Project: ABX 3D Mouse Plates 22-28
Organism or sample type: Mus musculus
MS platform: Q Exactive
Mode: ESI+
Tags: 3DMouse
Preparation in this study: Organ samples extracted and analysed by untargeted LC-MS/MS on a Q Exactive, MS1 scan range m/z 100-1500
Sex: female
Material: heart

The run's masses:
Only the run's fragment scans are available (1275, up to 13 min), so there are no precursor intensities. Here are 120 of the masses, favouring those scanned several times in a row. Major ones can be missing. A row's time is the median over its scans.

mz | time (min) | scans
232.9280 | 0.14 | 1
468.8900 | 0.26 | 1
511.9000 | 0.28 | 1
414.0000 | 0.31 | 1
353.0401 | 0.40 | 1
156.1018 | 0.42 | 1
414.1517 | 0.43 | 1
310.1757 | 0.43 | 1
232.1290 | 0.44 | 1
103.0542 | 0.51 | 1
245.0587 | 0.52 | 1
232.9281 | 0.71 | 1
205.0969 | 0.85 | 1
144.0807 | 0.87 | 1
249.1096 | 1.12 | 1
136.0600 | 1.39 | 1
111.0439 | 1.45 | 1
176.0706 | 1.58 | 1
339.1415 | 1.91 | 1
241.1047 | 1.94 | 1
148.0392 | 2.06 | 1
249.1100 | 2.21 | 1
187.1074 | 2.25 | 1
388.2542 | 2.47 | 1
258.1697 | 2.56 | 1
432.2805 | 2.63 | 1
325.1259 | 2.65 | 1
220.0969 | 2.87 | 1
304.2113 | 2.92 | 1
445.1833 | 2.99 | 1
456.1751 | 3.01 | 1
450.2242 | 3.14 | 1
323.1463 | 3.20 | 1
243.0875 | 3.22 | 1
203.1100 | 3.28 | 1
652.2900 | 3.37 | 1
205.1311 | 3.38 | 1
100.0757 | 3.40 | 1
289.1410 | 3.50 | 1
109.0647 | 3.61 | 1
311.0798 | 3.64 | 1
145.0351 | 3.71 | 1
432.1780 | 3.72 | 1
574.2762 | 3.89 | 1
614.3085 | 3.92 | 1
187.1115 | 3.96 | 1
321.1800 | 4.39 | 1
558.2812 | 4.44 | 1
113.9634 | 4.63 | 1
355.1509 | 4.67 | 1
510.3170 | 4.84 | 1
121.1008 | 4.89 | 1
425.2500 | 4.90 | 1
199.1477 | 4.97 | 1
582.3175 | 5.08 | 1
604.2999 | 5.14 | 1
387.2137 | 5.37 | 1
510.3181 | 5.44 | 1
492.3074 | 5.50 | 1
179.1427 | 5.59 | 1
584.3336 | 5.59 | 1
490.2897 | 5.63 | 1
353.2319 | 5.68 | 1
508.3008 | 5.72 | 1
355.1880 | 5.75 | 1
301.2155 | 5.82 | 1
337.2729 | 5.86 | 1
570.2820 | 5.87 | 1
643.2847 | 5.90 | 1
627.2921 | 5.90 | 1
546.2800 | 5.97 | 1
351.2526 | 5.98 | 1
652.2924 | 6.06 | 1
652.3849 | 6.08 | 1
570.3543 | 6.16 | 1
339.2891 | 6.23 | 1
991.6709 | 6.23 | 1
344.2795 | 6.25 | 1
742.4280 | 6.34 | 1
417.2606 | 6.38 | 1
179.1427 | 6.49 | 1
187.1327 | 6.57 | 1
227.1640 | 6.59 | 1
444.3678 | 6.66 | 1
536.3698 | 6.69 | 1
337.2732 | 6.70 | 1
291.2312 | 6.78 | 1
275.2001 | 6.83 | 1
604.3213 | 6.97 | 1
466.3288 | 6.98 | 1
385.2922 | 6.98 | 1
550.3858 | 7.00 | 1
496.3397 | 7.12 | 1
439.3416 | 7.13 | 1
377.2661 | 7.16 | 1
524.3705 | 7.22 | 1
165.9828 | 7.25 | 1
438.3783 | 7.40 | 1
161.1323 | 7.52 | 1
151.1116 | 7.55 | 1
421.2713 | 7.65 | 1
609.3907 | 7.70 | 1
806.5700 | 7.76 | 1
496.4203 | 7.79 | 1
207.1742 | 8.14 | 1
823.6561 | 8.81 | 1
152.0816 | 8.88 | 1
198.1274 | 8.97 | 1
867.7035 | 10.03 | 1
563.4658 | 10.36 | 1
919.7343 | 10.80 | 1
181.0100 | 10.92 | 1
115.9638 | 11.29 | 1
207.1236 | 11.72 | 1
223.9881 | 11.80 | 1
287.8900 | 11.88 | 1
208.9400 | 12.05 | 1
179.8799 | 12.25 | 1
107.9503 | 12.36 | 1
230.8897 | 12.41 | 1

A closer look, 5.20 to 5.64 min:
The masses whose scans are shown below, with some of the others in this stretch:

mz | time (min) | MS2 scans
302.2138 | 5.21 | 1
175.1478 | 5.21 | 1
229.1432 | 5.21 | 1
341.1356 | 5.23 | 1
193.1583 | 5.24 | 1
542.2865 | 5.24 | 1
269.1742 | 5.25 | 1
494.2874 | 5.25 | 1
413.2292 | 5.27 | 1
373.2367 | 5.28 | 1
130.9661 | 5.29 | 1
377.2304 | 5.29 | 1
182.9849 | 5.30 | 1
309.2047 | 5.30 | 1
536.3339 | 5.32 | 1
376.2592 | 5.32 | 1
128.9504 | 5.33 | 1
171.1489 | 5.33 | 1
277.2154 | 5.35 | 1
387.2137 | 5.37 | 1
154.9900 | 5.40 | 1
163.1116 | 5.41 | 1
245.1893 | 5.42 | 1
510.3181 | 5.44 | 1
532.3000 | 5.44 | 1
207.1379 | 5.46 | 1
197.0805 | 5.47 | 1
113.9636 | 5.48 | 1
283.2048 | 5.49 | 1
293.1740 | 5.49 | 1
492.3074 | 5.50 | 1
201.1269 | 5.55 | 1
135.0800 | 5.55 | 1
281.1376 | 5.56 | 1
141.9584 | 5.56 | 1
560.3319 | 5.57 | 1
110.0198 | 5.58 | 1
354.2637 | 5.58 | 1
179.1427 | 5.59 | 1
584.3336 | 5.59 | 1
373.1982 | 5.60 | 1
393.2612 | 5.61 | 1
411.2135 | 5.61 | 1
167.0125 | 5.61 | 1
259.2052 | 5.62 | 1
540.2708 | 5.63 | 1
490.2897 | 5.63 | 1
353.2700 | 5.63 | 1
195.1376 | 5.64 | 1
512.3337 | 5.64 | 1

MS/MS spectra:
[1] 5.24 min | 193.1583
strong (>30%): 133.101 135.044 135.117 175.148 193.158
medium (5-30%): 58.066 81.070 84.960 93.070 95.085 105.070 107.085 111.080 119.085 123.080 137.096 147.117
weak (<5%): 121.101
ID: Ion C13H21O+, likely [M+H]+ of C13H20O; structure open. Estimated probability 0.78.
Peaks:
m/z 81.070 C6H9+
m/z 93.070 C7H9+
m/z 95.085 C7H11+ (C6H10O lost)
m/z 105.070 C8H9+ (C5H12O lost)
m/z 107.085 C8H11+ (C5H10O lost)
m/z 111.080 C7H11O+ (C6H10 lost)
m/z 119.085 C9H11+ (C4H10O lost)
m/z 121.101 C9H13+ (C4H8O lost)
m/z 123.080 C8H11O+ (C5H10 lost)
m/z 133.101 C10H13+ (C3H8O lost)
m/z 135.117 C10H15+ (C3H6O lost)
m/z 137.096 C9H13O+ (C4H8 lost)
m/z 147.117 C11H15+ (C2H6O lost)
m/z 175.148 C13H19+ (H2O lost)
m/z 193.158 C13H21O+ (precursor)

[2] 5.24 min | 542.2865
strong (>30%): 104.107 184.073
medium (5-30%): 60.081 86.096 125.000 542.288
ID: Formula candidates: C27H45NO8P+ 0.53. Assuming C27H45NO8P+: peaks explained: 184.073 C5H15NO4P+, 125.000 C2H6O4P+, 104.107 C5H14NO+, 86.096 C5H12N+, 60.081 C3H10N+.

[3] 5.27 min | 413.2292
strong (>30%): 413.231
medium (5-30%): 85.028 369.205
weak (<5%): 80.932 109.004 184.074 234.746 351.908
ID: Ion formula probably C23H34NaO5+. Estimated probability 0.63.
Peaks:
m/z 85.028 C4H5O2+
m/z 413.231 C23H34NaO5+ (precursor)
Chance of each structure for C23H34O5 [M+Na]+:
CC(=O)C1CCC2C3CCC4CC5(CC(=O)C4(C)C3C(O)CC12C)OCCO5, p=0.11
CC(=O)C1(O)CCC2C3CC4OC45CC4(CCC5(C)C3CCC21C)OCCO4, p=0.03
CC12CCC3(CC1C(=O)CC1C2CCC2(C)C1CCC21OCCO1)OCCO3, p=0.03
CC1OC23CCC(C1C=O)C2(C)C(=O)C(O)C1C3CCC2CC(O)CCC21C, p=0.03
something else, p=0.80

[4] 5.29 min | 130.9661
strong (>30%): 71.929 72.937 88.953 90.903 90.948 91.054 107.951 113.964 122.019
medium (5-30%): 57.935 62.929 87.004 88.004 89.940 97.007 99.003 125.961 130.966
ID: Reads as inorganic or metal-containing ion. Estimated probability 0.80.

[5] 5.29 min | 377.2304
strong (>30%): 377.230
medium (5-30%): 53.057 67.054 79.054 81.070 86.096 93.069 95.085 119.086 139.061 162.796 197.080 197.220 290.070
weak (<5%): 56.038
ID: By mass alone: 139.061 C5H7N4O+, 119.086 C9H11+, 95.085 C7H11+, 93.069 C7H9+, 86.096 C5H12N+, 81.070 C6H9+, 79.054 C6H7+, 67.054 C5H7+. Often a marker: 86.096 (leucine or isoleucine immonium); isomers are possible.

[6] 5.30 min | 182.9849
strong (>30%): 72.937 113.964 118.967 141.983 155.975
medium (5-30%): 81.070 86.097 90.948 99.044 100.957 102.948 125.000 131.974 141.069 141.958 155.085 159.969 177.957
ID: Reads as inorganic or metal-containing ion. Estimated probability 0.80.

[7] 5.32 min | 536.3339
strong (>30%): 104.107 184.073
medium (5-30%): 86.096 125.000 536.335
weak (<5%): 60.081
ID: Tentatively the lipid LPC 18:2;O (C26H50NO8P, [M+H]+). Estimated probability 0.95.
Peaks:
m/z 86.096 C5H12N+
m/z 104.107 C5H14NO+
m/z 125.000 C2H6O4P+
m/z 184.073 C5H15NO4P+
m/z 536.335 C26H51NO8P+ (precursor)

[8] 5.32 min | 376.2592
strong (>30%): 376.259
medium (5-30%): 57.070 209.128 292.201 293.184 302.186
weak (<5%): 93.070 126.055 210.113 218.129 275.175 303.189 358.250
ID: [M+H]+ of C21H33N3O3, probably CC(C)(C)C(=O)Nc1cc(NC(=O)C(C)(C)C)cc(NC(=O)C(C)(C)C)c1. Estimated probability 0.75. Class: Benzene and substituted derivatives.
Peaks:
m/z 57.070 C4H9+
m/z 93.070 C7H9+
m/z 126.055 C6H8NO2+
m/z 209.128 C11H17N2O2+
m/z 210.113 C11H16NO3+
m/z 218.129 C12H16N3O+
m/z 275.175 C16H23N2O2+
m/z 292.201 C16H26N3O2+ (C5H8O lost)
m/z 302.186 C17H24N3O2+ (C4H10O lost)
m/z 358.250 C21H32N3O2+ (H2O lost)
m/z 376.259 C21H34N3O3+ (precursor)
Chance of each structure for C21H33N3O3 [M+H]+:
CC(C)(C)C(=O)Nc1cc(NC(=O)C(C)(C)C)cc(NC(=O)C(C)(C)C)c1, p=0.75
something else, p=0.25

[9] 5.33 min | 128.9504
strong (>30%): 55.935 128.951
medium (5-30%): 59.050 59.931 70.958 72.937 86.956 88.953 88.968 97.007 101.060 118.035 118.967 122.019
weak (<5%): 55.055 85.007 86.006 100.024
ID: Reads as inorganic or metal-containing ion. Estimated probability 0.80.

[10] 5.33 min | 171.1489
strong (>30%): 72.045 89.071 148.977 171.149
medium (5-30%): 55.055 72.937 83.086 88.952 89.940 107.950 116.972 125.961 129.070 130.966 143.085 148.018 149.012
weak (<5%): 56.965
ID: [M+H]+ of C9H18N2O; best candidate, uncertain: 3-Cyclohexyl-1,1-dimethylurea, CN(C)C(=O)NC1CCCCC1. Estimated probability 0.58.
Peaks:
m/z 55.055 C4H7+
m/z 72.045 C3H6NO+ (C6H13N lost)
m/z 83.086 C6H11+ (C3H8N2O lost)
m/z 89.071 C3H9N2O+ (C6H10 lost)
m/z 171.149 C9H19N2O+ (precursor)
Chance of each structure for C9H18N2O [M+H]+:
3-Cyclohexyl-1,1-dimethylurea, CN(C)C(=O)NC1CCCCC1, p=0.58
something else, p=0.42

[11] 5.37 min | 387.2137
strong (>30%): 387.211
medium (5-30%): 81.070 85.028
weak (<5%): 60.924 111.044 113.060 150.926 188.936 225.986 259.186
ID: By mass alone: 113.060 C6H9O2+, 111.044 C6H7O2+, 85.028 C4H5O2+, 81.070 C6H9+.

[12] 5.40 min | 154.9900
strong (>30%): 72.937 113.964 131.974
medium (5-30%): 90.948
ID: Reads as inorganic or metal-containing ion. Estimated probability 0.80.

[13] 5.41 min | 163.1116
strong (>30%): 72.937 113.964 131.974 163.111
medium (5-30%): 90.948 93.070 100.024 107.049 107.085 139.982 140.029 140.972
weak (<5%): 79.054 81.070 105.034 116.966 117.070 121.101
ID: Ion formula probably C11H15O+. Some main peaks are unassigned, so the spectrum may be mixed.

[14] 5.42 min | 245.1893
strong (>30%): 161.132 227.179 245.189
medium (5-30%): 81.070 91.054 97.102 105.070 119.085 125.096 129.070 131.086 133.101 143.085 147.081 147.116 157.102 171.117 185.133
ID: Tentatively the lipid FA 17:4 (C17H26O2, [M+H-H2O]+). Estimated probability 0.50.
Peaks:
m/z 81.070 C6H9+
m/z 91.054 C7H7+
m/z 97.102 C7H13+
m/z 105.070 C8H9+
m/z 119.085 C9H11+
m/z 125.096 C8H13O+
m/z 129.070 C10H9+
m/z 131.086 C10H11+
m/z 133.101 C10H13+
m/z 143.085 C11H11+
m/z 147.081 C10H11O+ (C7H14 lost)
m/z 147.116 C11H15+ (C6H10O lost)
m/z 157.102 C12H13+ (C5H12O lost)
m/z 161.132 C12H17+ (C5H8O lost)
m/z 171.117 C13H15+ (C4H10O lost)
m/z 185.133 C14H17+ (C3H8O lost)
m/z 227.179 C17H23+ (H2O lost)
m/z 245.189 C17H25O+ (precursor)

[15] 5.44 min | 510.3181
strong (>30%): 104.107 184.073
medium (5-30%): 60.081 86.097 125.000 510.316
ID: Tentatively the lipid LPC 16:1;O (C24H48NO8P, [M+H]+). Estimated probability 0.95.
Peaks:
m/z 60.081 C3H10N+
m/z 86.097 C5H12N+
m/z 104.107 C5H14NO+
m/z 125.000 C2H6O4P+
m/z 184.073 C5H15NO4P+
m/z 510.316 C24H49NO8P+ (precursor)

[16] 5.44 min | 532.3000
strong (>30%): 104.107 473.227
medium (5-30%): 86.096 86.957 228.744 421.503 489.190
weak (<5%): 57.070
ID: Elutes with scan 15, and together they fit one molecule, C24H48NO8P, as [M+H]+ there and [M+Na]+ here. That would make the ion C24H48NNaO8P+.
Peaks:
m/z 57.070 C4H9+
m/z 86.096 C5H12N+
m/z 104.107 C5H14NO+
m/z 473.227 C21H39NaO8P+ (C3H9N lost)

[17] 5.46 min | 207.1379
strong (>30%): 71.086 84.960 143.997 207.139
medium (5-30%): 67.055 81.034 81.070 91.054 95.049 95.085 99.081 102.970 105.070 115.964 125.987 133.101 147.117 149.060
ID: Ion formula probably C13H19O2+. This scan alone may not settle the call. Some main peaks are unassigned, so the spectrum may be mixed.

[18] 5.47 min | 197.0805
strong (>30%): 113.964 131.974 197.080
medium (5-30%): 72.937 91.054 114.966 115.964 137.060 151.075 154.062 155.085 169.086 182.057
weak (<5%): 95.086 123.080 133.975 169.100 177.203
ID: Ion C10H13O4+, likely [M+H]+ of C10H12O4; structure open.

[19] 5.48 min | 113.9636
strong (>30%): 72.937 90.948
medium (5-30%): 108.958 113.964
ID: Reads as inorganic or metal-containing ion. Estimated probability 0.80.

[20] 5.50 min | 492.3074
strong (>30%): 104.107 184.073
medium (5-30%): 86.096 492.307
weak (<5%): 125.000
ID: Elutes with scan 15, and together they fit one molecule, C24H48NO8P, as [M+H]+ there and [M+H-H2O]+ here. Without that clue: Tentatively the lipid LPC 16:2 (C24H46NO7P, [M+H]+). Estimated probability 0.67.
Peaks:
m/z 86.096 C5H12N+
m/z 104.107 C5H14NO+
m/z 125.000 C2H6O4P+
m/z 184.073 C5H15NO4P+
m/z 492.307 C24H47NO7P+ (precursor)

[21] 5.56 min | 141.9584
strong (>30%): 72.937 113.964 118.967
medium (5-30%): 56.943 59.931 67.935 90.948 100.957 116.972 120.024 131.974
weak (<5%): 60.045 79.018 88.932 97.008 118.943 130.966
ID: Reads as inorganic or metal-containing ion. Estimated probability 0.80.

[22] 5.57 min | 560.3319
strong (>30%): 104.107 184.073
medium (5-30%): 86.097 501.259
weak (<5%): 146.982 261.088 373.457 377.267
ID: Formula candidates: C26H52NNaO8P+ 0.71; C30H46N3O7+ 0.10. The first would be C26H52NO8P as [M+Na]+. Assuming C26H52NNaO8P+: assigned product ions: 501.259 C23H43NaO8P+, 104.107 C5H14NO+, 86.097 C5H12N+. Neutral losses: C3H9N to 501.259.

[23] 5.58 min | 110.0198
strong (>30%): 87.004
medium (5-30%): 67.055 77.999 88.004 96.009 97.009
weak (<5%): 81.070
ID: Reads as inorganic or metal-containing ion. This scan alone may not settle the call. Estimated probability 0.89.

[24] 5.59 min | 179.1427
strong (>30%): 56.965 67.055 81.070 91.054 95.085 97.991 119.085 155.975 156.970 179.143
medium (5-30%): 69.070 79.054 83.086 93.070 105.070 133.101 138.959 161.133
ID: Ion formula C12H19O+; adduct and structure open. Estimated probability 1.00.
Peaks:
m/z 67.055 C5H7+
m/z 69.070 C5H9+
m/z 79.054 C6H7+
m/z 81.070 C6H9+ (C6H10O lost)
m/z 83.086 C6H11+ (C6H8O lost)
m/z 91.054 C7H7+ (C5H12O lost)
m/z 93.070 C7H9+ (C5H10O lost)
m/z 95.085 C7H11+ (C5H8O lost)
m/z 105.070 C8H9+ (C4H10O lost)
m/z 119.085 C9H11+ (C3H8O lost)
m/z 133.101 C10H13+ (C2H6O lost)
m/z 161.133 C12H17+ (H2O lost)
m/z 179.143 C12H19O+ (precursor)

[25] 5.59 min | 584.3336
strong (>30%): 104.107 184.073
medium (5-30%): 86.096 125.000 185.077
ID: Tentatively the lipid LPC 22:6;O (C30H50NO8P, [M+H]+). Estimated probability 0.58.
Peaks:
m/z 86.096 C5H12N+
m/z 104.107 C5H14NO+
m/z 125.000 C2H6O4P+
m/z 184.073 C5H15NO4P+

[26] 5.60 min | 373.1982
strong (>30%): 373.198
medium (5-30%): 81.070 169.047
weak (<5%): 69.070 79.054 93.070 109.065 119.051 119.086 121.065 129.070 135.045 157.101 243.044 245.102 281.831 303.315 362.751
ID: Ion formula probably C20H30NaO5+. Estimated probability 0.87.
Peaks:
m/z 69.070 C5H9+
m/z 79.054 C6H7+
m/z 81.070 C6H9+
m/z 93.070 C7H9+
m/z 109.065 C7H9O+
m/z 119.086 C9H11+
m/z 121.065 C8H9O+
m/z 129.070 C10H9+
m/z 135.045 C8H7O2+
m/z 157.101 C12H13+
m/z 169.047 C6H10NaO4+
m/z 373.198 C20H30NaO5+ (precursor)

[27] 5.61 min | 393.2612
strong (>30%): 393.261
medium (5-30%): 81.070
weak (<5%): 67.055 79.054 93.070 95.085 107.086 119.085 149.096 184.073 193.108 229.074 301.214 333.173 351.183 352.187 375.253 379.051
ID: By mass alone: 149.096 C10H13O+, 107.086 C8H11+, 95.085 C7H11+, 93.070 C7H9+, 81.070 C6H9+, 79.054 C6H7+, 67.055 C5H7+.

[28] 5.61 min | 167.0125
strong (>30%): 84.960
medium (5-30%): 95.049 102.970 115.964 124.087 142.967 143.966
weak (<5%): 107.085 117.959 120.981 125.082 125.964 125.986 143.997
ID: Reads as inorganic or metal-containing ion. Estimated probability 0.80.

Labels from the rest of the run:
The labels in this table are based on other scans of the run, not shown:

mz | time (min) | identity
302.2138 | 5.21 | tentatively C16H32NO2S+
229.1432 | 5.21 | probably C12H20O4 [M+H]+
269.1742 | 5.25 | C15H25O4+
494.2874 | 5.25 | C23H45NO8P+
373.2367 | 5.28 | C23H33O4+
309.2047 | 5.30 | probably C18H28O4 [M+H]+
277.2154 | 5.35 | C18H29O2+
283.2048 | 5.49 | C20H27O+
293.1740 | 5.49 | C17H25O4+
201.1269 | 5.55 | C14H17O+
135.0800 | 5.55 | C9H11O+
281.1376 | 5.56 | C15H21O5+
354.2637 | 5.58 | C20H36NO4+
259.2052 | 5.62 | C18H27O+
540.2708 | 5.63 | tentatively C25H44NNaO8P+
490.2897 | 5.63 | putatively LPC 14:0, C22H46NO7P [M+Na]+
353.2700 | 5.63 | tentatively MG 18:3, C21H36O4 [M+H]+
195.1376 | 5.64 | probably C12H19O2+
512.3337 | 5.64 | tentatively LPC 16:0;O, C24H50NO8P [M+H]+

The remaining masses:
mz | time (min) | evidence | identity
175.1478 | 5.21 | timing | probably [M+H-H2O]+ of the molecule that gives 193.1583 (C13H20O)
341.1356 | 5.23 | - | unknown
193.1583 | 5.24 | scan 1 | probably C13H20O [M+H]+
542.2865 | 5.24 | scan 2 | unknown
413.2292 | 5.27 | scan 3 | tentatively C23H34NaO5+
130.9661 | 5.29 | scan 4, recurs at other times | probably an inorganic or metal-containing ion (perhaps background, or a peak's tail)
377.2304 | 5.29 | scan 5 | unknown
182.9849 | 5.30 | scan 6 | probably an inorganic or metal-containing ion
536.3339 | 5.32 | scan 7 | tentatively LPC 18:2;O, C26H50NO8P [M+H]+
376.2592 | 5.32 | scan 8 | likely CC(C)(C)C(=O)Nc1cc(NC(=O)C(C)(C)C)cc(NC(=O)C(C)(C)C)c1, C21H33N3O3 [M+H]+, usually a lab contaminant
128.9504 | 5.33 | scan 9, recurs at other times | probably an inorganic or metal-containing ion (perhaps background, or a peak's tail)
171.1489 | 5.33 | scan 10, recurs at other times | tentatively 3-Cyclohexyl-1,1-dimethylurea, C9H18N2O [M+H]+ (perhaps background, or a peak's tail)
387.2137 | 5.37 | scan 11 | unknown
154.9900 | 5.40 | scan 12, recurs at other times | probably an inorganic or metal-containing ion (perhaps background, or a peak's tail)
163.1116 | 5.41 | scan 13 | tentatively C11H15O+ (the spectrum may be mixed)
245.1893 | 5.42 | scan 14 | tentatively FA 17:4, C17H26O2 [M+H-H2O]+
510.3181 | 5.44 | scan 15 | tentatively LPC 16:1;O, C24H48NO8P [M+H]+
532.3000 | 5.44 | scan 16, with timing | probably [M+Na]+ of the molecule that gives 510.3181 (tentatively LPC 16:1;O)
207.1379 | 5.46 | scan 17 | tentatively C13H19O2+ (the spectrum may be mixed)
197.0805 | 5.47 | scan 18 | probably C10H12O4 [M+H]+
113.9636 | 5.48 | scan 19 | probably an inorganic or metal-containing ion
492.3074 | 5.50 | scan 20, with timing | tentatively LPC 16:2, C24H46NO7P [M+H]+, though it may just be [M+H-H2O]+ of the molecule that gives 510.3181 (tentatively LPC 16:1;O)
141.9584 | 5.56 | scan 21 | probably an inorganic or metal-containing ion
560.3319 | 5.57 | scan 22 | unknown
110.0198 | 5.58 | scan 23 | probably an inorganic or metal-containing ion
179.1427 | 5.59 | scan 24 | C12H19O+
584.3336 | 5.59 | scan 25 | tentatively LPC 22:6;O, C30H50NO8P [M+H]+
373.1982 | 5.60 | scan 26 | tentatively C20H30NaO5+
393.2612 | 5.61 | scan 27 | unknown
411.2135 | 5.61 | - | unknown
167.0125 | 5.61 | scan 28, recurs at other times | probably an inorganic or metal-containing ion (perhaps background, or a peak's tail)

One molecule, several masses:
- At 5.24 min, 2 masses probably come from one molecule, C13H20O: 193.1583 [M+H]+ and 175.1478 [M+H-H2O]+.
- At 5.44 min, 2 masses probably come from one molecule, tentatively LPC 16:1;O (C24H48NO8P): 510.3181 [M+H]+ and 532.3000 [M+Na]+.